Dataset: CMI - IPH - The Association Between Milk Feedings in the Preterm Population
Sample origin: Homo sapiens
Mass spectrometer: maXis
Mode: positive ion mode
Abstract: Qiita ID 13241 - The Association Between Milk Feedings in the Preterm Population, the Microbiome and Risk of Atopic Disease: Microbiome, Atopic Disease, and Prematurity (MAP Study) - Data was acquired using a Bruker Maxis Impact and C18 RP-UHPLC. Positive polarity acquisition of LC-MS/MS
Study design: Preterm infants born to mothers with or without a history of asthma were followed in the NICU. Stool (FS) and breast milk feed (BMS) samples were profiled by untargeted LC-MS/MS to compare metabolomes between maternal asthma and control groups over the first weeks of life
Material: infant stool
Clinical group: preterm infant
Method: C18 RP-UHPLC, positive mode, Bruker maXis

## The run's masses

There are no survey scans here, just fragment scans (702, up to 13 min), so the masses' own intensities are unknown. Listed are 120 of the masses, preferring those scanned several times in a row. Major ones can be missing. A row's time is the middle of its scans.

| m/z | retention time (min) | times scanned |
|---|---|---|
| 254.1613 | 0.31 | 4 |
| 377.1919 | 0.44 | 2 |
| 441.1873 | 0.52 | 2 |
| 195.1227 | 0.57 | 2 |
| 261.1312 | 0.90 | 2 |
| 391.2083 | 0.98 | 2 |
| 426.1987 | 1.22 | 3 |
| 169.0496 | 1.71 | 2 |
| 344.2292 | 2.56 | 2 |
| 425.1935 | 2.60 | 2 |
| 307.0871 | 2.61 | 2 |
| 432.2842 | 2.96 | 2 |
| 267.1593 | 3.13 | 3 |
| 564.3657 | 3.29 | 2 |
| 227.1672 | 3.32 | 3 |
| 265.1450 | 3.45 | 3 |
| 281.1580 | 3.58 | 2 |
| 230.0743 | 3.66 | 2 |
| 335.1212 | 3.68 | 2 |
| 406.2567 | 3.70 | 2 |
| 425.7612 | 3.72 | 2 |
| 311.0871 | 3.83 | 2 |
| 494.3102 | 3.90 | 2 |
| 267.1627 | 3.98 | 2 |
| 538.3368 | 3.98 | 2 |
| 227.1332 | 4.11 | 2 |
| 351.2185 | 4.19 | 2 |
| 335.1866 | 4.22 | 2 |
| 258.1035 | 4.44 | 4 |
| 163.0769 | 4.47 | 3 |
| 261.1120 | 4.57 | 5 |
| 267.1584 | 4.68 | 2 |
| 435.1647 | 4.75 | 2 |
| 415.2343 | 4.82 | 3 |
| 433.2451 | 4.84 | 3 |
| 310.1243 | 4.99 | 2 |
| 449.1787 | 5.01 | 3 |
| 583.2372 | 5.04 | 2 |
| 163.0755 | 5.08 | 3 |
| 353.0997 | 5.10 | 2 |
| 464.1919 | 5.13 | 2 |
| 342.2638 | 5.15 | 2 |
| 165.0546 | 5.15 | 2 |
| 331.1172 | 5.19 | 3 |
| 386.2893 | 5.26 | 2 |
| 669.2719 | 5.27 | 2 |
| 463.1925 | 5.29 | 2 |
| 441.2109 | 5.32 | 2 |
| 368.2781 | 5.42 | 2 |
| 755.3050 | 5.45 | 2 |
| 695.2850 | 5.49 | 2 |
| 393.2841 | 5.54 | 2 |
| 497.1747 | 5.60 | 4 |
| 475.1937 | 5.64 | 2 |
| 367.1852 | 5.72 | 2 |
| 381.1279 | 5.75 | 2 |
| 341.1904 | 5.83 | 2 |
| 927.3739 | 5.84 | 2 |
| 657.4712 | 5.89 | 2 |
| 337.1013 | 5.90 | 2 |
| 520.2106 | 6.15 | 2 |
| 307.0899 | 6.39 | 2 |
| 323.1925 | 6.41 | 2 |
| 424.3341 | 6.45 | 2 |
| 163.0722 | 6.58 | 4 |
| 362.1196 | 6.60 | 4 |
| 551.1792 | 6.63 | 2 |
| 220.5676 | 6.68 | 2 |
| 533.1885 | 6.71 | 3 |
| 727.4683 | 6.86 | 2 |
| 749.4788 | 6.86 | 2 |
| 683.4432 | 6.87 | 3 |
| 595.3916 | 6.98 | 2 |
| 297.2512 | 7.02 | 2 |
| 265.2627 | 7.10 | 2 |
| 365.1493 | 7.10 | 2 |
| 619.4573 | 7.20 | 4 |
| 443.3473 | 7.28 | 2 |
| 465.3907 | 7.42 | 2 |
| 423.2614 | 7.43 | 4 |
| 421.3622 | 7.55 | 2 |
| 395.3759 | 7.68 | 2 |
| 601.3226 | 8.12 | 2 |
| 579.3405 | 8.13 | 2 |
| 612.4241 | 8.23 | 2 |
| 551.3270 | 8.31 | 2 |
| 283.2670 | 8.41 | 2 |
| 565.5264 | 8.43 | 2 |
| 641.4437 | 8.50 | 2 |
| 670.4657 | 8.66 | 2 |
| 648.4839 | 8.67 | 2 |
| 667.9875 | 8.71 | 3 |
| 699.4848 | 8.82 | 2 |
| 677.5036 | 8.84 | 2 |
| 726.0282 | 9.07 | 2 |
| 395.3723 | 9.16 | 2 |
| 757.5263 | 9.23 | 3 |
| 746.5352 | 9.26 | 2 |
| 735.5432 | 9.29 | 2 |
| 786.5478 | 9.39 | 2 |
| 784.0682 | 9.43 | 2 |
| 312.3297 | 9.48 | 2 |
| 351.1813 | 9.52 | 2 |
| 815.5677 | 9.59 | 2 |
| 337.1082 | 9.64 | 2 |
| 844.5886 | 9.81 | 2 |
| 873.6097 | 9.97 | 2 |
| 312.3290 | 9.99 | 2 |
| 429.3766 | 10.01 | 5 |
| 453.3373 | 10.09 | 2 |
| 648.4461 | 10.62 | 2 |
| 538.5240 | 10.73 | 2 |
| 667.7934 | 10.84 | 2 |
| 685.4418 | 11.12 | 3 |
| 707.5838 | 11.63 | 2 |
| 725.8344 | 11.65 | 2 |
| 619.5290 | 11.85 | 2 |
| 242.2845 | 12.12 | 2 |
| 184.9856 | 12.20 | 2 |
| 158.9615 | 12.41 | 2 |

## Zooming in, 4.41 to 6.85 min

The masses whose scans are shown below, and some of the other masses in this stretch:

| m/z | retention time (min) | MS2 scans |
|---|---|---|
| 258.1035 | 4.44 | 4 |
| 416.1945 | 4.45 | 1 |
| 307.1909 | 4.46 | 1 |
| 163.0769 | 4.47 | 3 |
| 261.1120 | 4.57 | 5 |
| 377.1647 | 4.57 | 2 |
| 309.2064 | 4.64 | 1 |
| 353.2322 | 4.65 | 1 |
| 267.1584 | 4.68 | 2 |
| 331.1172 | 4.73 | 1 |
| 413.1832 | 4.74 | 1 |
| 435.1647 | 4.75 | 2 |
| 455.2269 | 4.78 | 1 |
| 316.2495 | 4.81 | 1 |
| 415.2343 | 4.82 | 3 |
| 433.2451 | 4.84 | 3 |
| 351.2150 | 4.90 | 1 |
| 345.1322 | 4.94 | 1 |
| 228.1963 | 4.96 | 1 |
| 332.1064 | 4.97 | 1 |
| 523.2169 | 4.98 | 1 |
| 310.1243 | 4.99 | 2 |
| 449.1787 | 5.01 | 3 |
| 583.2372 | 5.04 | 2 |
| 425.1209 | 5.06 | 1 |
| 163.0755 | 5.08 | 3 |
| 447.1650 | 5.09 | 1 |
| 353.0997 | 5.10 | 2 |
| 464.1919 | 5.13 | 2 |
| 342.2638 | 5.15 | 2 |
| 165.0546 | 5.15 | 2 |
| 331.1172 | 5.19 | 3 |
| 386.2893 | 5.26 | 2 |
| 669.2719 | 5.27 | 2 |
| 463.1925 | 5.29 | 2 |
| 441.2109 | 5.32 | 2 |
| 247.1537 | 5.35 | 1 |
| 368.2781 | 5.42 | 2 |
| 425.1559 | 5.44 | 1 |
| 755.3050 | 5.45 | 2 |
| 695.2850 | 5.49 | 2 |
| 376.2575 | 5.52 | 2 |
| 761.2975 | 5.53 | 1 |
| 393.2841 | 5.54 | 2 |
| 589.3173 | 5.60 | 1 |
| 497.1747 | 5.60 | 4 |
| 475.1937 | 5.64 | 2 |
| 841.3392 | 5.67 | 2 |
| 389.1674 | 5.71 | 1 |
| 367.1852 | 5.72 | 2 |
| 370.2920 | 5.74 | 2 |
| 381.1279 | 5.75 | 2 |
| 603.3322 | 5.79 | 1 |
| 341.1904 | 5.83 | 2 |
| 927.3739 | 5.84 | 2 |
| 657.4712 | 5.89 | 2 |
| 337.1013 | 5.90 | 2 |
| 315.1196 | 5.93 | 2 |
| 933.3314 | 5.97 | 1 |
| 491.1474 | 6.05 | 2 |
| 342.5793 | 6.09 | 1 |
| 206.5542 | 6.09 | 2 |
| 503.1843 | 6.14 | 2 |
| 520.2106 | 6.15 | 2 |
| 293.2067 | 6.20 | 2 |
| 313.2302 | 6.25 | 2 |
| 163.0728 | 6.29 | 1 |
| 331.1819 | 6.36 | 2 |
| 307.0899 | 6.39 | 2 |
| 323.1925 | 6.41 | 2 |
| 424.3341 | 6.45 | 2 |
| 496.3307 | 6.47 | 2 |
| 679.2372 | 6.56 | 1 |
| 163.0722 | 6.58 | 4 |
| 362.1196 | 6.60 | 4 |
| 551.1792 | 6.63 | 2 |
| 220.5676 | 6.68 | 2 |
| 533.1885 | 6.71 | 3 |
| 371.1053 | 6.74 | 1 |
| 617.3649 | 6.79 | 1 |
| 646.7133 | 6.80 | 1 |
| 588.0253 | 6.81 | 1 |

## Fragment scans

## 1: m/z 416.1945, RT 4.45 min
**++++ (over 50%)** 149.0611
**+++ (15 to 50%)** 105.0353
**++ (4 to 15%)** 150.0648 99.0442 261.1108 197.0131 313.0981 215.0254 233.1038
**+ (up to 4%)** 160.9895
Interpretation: Best ion formula, uncertain: C19H30NO9+.
Structure candidates for C19H26O9 [M+NH4]+, most likely first:
- O=C(O)CCC(=O)OCCOCCOCCOCCOC(=O)c1ccccc1 (in silico): 0.17
- not listed: 0.83

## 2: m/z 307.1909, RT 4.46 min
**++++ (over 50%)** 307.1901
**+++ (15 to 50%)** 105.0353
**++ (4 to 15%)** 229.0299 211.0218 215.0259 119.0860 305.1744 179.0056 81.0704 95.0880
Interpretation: C18H27O4+; most likely C18H26O4 as [M+H]+. No structure assigned.

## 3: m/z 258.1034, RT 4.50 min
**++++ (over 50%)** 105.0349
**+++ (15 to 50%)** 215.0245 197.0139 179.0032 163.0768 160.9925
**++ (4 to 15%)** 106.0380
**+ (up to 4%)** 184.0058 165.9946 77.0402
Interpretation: Likely calcium adduct ion: CaC10H20NO4+.

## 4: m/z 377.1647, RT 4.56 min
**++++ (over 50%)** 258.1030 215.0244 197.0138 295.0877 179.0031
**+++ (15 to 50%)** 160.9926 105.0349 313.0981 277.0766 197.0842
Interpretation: Ranked ion formulas (unconfirmed): C18H25N4O3S+ 0.20.

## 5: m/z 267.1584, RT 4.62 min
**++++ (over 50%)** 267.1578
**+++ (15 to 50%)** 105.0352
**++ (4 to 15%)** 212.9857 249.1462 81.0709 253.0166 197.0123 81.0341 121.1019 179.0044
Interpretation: Precursor loses C6H10O4 to 121.1019. Small ions: 121.1019 C9H13+, 81.0709 C6H9+.

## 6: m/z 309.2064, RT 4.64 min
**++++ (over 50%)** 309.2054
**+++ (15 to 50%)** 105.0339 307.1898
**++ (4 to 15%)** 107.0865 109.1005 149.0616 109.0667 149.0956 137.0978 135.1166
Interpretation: Best ion formula, uncertain: C18H29O4+.

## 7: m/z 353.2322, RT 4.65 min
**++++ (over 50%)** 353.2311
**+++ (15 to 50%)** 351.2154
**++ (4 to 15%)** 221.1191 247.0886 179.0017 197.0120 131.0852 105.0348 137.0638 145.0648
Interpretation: Not annotated.

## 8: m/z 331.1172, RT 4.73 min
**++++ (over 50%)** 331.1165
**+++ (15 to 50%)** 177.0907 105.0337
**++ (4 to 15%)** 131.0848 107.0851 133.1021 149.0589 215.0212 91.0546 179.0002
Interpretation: The ion is C18H19O6+. A better scan would help confirm this.

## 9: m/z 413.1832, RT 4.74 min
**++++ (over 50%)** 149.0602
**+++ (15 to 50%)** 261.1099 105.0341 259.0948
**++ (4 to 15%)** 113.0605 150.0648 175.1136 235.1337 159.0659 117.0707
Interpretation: Best ion formula, uncertain: C20H29O9+.

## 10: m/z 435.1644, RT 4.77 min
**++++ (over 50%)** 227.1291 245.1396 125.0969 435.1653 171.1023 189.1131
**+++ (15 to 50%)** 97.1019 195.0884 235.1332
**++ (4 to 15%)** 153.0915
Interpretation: Best ion formula, uncertain: C20H28NaO9+. A better scan would help confirm this.

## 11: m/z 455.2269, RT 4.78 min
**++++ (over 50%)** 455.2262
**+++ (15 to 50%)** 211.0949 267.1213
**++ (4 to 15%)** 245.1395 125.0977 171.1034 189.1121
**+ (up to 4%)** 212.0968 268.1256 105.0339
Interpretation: Best ion formula, uncertain: C21H36NaO9+.

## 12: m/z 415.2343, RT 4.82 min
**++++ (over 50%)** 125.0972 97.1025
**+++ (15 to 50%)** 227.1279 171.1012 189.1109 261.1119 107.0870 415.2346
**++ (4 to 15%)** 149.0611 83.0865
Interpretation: Best ion formula, uncertain: C21H35O8+.

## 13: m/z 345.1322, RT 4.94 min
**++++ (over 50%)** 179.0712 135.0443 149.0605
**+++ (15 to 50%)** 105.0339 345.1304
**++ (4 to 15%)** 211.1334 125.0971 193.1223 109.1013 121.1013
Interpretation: Small ions: 125.0971 C8H13O+, 121.1013 C9H13+, 109.1013 C8H13+.

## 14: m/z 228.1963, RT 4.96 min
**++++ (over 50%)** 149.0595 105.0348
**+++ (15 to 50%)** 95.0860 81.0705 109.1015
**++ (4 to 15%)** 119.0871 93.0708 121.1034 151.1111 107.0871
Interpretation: Best ion formula, uncertain: C13H26NO2+. The call may need more than this one scan.

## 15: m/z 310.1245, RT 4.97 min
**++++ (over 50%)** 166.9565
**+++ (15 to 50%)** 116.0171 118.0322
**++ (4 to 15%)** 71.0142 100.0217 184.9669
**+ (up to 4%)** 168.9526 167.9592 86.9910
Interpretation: Best ion formula, uncertain: C12H25NO4PS+.
Structure candidates for C12H24NO4PS [M+H]+, most likely first:
- CCCCOP(=O)(OCCCC)SC=CC(=O)NC (in silico): 0.13
- not listed: 0.87

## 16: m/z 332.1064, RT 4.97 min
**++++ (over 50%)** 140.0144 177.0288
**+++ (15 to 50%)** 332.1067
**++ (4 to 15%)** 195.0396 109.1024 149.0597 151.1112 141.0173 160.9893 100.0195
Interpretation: Best ion formula, uncertain: C12H24NNaO4PS+.

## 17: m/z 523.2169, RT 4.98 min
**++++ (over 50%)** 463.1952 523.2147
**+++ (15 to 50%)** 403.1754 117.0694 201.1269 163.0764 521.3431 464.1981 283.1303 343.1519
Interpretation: Precursor loses C2H4O2 to 463.1952. C24H36NaO11+; most likely C24H36O11 as [M+Na]+. No structure assigned.

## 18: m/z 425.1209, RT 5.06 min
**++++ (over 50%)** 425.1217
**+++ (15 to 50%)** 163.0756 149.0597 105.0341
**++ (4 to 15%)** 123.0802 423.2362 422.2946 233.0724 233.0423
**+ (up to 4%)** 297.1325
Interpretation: Best ion formula, uncertain: C21H22NaO8+.

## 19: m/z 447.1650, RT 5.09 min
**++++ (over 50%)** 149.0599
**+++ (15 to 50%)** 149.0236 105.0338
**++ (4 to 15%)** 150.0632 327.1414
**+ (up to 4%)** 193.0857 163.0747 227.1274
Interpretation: Best ion formula, uncertain: C23H27O9+.
Structure candidates for C23H26O9 [M+H]+, most likely first:
- O=C(OCCOCCOC(=O)c1ccccc1C(=O)OCCOCCO)c1ccccc1 (in silico): 0.09
- O=C(OCCOCCOCCOCCOC(=O)c1ccccc1C(=O)O)c1ccccc1 (in silico): 0.03
- not listed: 0.88

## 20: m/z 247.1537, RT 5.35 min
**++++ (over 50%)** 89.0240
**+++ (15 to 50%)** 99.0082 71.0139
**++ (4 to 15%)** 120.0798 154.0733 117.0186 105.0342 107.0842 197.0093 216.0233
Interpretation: Small ions: 89.0240 C3H5O3+, 71.0139 C3H3O2+. Ranked ion formulas (unconfirmed): C12H23O5+ 0.75. If right, neutral C12H22O5, [M+H]+.

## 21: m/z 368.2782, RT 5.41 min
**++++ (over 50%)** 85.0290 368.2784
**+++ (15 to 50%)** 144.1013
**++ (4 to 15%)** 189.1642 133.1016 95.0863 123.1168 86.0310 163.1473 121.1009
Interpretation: Fragments are those of a acylcarnitine. Mass fits CAR 14:2, C21H37NO4, as [M+H]+. Double-bond position and branching are not determined.

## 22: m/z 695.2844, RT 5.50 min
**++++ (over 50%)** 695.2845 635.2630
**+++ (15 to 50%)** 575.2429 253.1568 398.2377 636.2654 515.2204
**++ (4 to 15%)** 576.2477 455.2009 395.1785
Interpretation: Precursor loses C2H4O2 to 635.2630, C6H12O6 to 515.2204.

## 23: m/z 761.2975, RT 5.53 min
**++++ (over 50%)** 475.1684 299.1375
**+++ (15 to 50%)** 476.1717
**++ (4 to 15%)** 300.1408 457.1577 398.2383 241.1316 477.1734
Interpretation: C39H45N4O12+; most likely C39H44N4O12 as [M+H]+. No structure assigned. Likely class: Tetrapyrroles and derivatives.
Structure candidates for C39H44N4O12 [M+H]+, most likely first:
- Bilirubin glucuronide, C=CC1=C(C)C(=Cc2[nH]c(Cc3[nH]c(C=C4NC(=O)C(C)=C4C=C)c(C)c3CCC(=O)O)c(CCC(=O)OC3OC(C(=O)O)C(O)C(O)C3O)c2C)NC1=O: 0.22
- mono(glucosyluronic acid)bilirubin, C=CC1=C(C)C(=Cc2[nH]c(Cc3[nH]c(C=C4NC(=O)C(C)=C4C=C)c(C)c3CCC(=O)OC3OC(C(=O)O)C(O)C(O)C3O)c(CCC(=O)O)c2C)NC1=O: 0.13
- C=CC1=C(C)C(=Cc2[nH]c(Cc3[nH]c(C=C4NC(=O)C(C)=C4C=C)c(C)c3CCC(=O)O)c(CCC(=O)OC3C(O)OC(C(=O)O)C(O)C3O)c2C)NC1=O: 0.12
- C=CC1=C(C)C(=Cc2[nH]c(Cc3[nH]c(C=C4NC(=O)C(C)=C4C=C)c(C)c3CCC(=O)OC3C(O)C(O)OC(C(=O)O)C3O)c(CCC(=O)O)c2C)NC1=O: 0.04
- C=CC1=C(C)C(=Cc2[nH]c(Cc3[nH]c(C=C4NC(=O)C(C)=C4C=C)c(C)c3CCC(=O)O)c(CCC(=O)OC3C(O)C(O)OC(C(=O)O)C3O)c2C)NC1=O: 0.03
- not listed: 0.46

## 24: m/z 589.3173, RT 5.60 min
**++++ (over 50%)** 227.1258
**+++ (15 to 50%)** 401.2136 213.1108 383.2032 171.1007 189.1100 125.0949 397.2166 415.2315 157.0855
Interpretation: No confident match or formula.

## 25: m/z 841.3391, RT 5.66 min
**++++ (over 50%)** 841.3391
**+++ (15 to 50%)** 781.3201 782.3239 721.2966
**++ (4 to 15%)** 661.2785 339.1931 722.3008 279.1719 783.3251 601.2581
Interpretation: Precursor loses C2H4O2 to 781.3201, C6H12O6 to 661.2785.

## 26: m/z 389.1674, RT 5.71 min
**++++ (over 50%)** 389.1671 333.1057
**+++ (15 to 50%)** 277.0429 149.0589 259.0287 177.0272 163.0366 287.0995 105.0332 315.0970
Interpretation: Precursor loses C4H8 to 333.1057.

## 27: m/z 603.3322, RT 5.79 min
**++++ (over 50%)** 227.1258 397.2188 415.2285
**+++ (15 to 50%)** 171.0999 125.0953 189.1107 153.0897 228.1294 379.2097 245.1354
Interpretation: Unassigned.

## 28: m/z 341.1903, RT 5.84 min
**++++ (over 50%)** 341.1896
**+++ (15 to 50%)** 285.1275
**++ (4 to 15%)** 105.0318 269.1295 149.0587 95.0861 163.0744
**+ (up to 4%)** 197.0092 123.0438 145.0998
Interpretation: Precursor loses C4H8 to 285.1275. Small ions: 95.0861 C7H11+.

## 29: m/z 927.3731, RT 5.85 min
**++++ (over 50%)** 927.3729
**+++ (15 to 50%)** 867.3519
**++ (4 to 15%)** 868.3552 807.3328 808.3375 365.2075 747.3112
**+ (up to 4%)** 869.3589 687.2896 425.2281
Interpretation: Precursor loses C2H4O2 to 867.3519, C6H12O6 to 747.3112.

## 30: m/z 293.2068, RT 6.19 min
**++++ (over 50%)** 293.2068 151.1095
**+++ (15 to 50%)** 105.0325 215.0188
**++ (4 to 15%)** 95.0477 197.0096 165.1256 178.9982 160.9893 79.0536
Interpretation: No annotation.

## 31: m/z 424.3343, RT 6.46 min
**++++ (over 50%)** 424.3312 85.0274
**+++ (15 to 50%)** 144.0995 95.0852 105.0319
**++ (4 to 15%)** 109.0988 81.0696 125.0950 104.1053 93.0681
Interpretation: Small ions: 95.0852 C7H11+, 81.0696 C6H9+.

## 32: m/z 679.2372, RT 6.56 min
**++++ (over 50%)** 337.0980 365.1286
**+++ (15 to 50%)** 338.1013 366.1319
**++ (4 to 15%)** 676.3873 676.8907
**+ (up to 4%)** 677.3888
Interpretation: Ranked ion formulas (unconfirmed): C36H39O13+ 0.16.

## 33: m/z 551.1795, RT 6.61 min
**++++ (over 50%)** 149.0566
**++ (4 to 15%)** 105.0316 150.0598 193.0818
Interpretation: Formula C22H24F2N8O7 ([M+H]+), rings plus double bonds: 14. No structure assigned.

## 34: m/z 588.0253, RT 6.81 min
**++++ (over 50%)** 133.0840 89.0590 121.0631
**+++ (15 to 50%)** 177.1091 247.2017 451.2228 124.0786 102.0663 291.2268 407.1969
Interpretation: Small ions: 89.0590 C4H9O2+.

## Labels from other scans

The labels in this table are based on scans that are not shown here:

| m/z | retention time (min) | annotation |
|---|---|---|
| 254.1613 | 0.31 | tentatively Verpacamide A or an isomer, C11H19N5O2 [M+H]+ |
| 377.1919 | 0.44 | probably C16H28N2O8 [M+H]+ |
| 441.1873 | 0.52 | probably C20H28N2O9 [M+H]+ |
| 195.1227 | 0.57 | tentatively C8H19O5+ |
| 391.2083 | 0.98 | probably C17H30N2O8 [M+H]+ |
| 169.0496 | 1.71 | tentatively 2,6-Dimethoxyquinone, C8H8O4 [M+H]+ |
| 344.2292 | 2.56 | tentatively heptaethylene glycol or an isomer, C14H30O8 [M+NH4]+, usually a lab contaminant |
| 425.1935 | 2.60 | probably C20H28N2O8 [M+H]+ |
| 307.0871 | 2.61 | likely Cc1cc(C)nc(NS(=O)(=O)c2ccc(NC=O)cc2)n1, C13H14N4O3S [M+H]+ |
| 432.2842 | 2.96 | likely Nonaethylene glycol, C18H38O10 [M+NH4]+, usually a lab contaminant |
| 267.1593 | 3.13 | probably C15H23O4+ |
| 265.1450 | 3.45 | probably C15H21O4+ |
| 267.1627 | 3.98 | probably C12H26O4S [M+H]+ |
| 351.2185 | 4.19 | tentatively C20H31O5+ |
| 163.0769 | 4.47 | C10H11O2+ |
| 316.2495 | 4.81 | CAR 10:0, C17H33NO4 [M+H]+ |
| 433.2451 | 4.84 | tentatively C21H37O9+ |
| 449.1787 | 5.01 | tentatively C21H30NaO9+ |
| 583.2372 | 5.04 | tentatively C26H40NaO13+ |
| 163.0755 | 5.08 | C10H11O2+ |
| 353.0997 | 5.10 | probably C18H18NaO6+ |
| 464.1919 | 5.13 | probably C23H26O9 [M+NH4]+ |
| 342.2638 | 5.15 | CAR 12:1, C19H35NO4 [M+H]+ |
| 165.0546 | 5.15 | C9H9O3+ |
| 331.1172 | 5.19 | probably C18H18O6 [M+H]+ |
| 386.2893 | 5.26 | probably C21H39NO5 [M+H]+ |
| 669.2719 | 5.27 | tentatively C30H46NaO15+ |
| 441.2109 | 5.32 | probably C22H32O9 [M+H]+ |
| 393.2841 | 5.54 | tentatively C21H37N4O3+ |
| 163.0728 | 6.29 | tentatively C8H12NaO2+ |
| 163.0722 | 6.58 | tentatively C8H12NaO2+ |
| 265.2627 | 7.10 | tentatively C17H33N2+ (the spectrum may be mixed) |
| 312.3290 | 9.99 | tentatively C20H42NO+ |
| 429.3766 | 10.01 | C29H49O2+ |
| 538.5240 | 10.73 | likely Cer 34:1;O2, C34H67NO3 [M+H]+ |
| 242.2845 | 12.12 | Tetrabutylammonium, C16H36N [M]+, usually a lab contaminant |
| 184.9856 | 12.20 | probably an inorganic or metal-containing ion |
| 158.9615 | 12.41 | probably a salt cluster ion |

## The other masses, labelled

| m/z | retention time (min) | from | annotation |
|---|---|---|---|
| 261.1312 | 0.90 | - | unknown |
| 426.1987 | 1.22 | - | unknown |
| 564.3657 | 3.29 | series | likely a PEG-type polymer or detergent, in a series with steps of C2H4O |
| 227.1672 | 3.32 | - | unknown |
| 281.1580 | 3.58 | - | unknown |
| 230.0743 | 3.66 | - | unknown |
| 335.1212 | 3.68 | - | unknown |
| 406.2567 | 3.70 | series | likely a PEG-type polymer or detergent, in a series with steps of C2H4O |
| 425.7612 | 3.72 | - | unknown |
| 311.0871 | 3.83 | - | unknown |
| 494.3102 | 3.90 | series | likely a PEG-type polymer or detergent, in a series with steps of C2H4O |
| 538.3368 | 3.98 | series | likely a PEG-type polymer or detergent, in a series with steps of C2H4O |
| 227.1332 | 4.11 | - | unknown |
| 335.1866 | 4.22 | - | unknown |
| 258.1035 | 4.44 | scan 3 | probably a calcium adduct ion |
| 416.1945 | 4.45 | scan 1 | tentatively C19H30NO9+ |
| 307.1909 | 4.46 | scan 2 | probably C18H26O4 [M+H]+ |
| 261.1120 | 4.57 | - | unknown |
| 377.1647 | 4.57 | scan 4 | unknown |
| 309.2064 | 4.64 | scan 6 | tentatively C18H29O4+ |
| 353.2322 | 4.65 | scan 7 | unknown |
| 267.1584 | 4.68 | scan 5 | unknown |
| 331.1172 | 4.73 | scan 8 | probably C18H19O6+ |
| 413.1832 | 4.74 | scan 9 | tentatively C20H29O9+ |
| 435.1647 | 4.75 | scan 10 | tentatively C20H28NaO9+ |
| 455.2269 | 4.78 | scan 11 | tentatively C21H36NaO9+ |
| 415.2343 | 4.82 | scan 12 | tentatively C21H35O8+ |
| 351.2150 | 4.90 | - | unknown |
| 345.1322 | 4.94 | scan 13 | unknown |
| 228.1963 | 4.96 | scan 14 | tentatively C13H26NO2+ |
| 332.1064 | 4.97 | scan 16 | tentatively C12H24NNaO4PS+ |
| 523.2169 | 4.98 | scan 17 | probably C24H36O11 [M+Na]+ |
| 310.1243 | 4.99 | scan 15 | tentatively C12H25NO4PS+ |
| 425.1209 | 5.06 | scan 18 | tentatively C21H22NaO8+ |
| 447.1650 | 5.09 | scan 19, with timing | probably [M+H]+ of the molecule that gives 464.1919 (C23H26O9) |
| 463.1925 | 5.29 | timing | probably [M+Na]+ of the molecule that gives 441.2109 (C22H32O9) |
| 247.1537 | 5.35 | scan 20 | unknown |
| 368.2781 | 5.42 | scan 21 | CAR 14:2, C21H37NO4 [M+H]+ |
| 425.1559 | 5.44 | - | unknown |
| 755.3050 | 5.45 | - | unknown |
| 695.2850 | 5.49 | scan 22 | unknown |
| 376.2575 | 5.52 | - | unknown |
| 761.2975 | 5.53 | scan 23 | probably C39H44N4O12 [M+H]+ |
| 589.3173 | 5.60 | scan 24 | unknown |
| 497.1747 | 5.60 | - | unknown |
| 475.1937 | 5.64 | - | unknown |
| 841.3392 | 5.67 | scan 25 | unknown |
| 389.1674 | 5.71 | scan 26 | unknown |
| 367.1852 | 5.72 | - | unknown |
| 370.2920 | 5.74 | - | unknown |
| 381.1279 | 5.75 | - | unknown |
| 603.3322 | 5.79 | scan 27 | unknown |
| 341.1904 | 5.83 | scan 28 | unknown |
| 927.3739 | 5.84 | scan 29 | unknown |
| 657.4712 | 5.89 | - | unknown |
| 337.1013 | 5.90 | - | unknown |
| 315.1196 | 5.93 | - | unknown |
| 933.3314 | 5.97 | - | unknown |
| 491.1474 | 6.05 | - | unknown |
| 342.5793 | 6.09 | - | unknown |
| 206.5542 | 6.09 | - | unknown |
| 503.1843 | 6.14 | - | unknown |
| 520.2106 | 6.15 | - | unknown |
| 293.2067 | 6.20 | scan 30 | unknown |
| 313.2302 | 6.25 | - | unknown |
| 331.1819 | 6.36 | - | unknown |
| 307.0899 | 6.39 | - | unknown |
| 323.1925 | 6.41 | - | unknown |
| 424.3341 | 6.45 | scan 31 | unknown |
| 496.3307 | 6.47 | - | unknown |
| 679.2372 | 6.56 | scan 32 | unknown |
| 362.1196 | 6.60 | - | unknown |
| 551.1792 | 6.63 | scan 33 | probably C22H24F2N8O7 [M+H]+ |
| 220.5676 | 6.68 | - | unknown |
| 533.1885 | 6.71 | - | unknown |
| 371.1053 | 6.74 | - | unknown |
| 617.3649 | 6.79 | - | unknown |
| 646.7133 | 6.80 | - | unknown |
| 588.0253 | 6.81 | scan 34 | unknown |
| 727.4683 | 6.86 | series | likely a PEG-type polymer or detergent, in a series with steps of C2H4O |
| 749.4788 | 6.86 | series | likely a PEG-type polymer or detergent, in a series with steps of C2H4O |
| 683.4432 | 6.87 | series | likely a PEG-type polymer or detergent, in a series with steps of C2H4O |
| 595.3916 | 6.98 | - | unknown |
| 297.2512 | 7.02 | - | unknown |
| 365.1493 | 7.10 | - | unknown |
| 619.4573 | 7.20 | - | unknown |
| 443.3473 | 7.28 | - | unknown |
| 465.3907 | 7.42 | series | likely a PEG-type polymer or detergent, in a series with steps of C2H4O |
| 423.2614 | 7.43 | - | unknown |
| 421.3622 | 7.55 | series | likely a PEG-type polymer or detergent, in a series with steps of C2H4O |
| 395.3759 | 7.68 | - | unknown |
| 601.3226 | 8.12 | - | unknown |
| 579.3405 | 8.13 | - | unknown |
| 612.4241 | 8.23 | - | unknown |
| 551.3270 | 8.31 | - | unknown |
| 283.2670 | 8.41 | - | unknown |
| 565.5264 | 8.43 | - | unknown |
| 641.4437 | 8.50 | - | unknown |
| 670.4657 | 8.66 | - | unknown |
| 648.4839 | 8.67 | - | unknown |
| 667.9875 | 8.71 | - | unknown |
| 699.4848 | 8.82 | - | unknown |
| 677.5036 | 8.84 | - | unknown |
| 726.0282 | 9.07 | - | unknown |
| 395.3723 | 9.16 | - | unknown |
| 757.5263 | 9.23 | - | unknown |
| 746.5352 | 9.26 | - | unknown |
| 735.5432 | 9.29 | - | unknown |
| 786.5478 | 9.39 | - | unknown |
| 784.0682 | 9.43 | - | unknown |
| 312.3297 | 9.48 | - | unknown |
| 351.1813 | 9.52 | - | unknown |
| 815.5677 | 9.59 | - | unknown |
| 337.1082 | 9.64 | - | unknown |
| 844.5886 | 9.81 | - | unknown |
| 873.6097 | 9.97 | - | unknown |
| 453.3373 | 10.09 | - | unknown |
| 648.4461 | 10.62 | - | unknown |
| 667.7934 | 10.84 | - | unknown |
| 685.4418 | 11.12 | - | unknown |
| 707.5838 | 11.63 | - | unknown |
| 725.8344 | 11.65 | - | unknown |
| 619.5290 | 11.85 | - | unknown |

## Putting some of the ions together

- At 5.13 min, 2 masses probably come from one molecule, C23H26O9: 464.1919 [M+NH4]+ and 447.1650 [M+H]+.
- At 5.32 min, 2 masses probably come from one molecule, C22H32O9: 441.2109 [M+H]+ and 463.1925 [M+Na]+.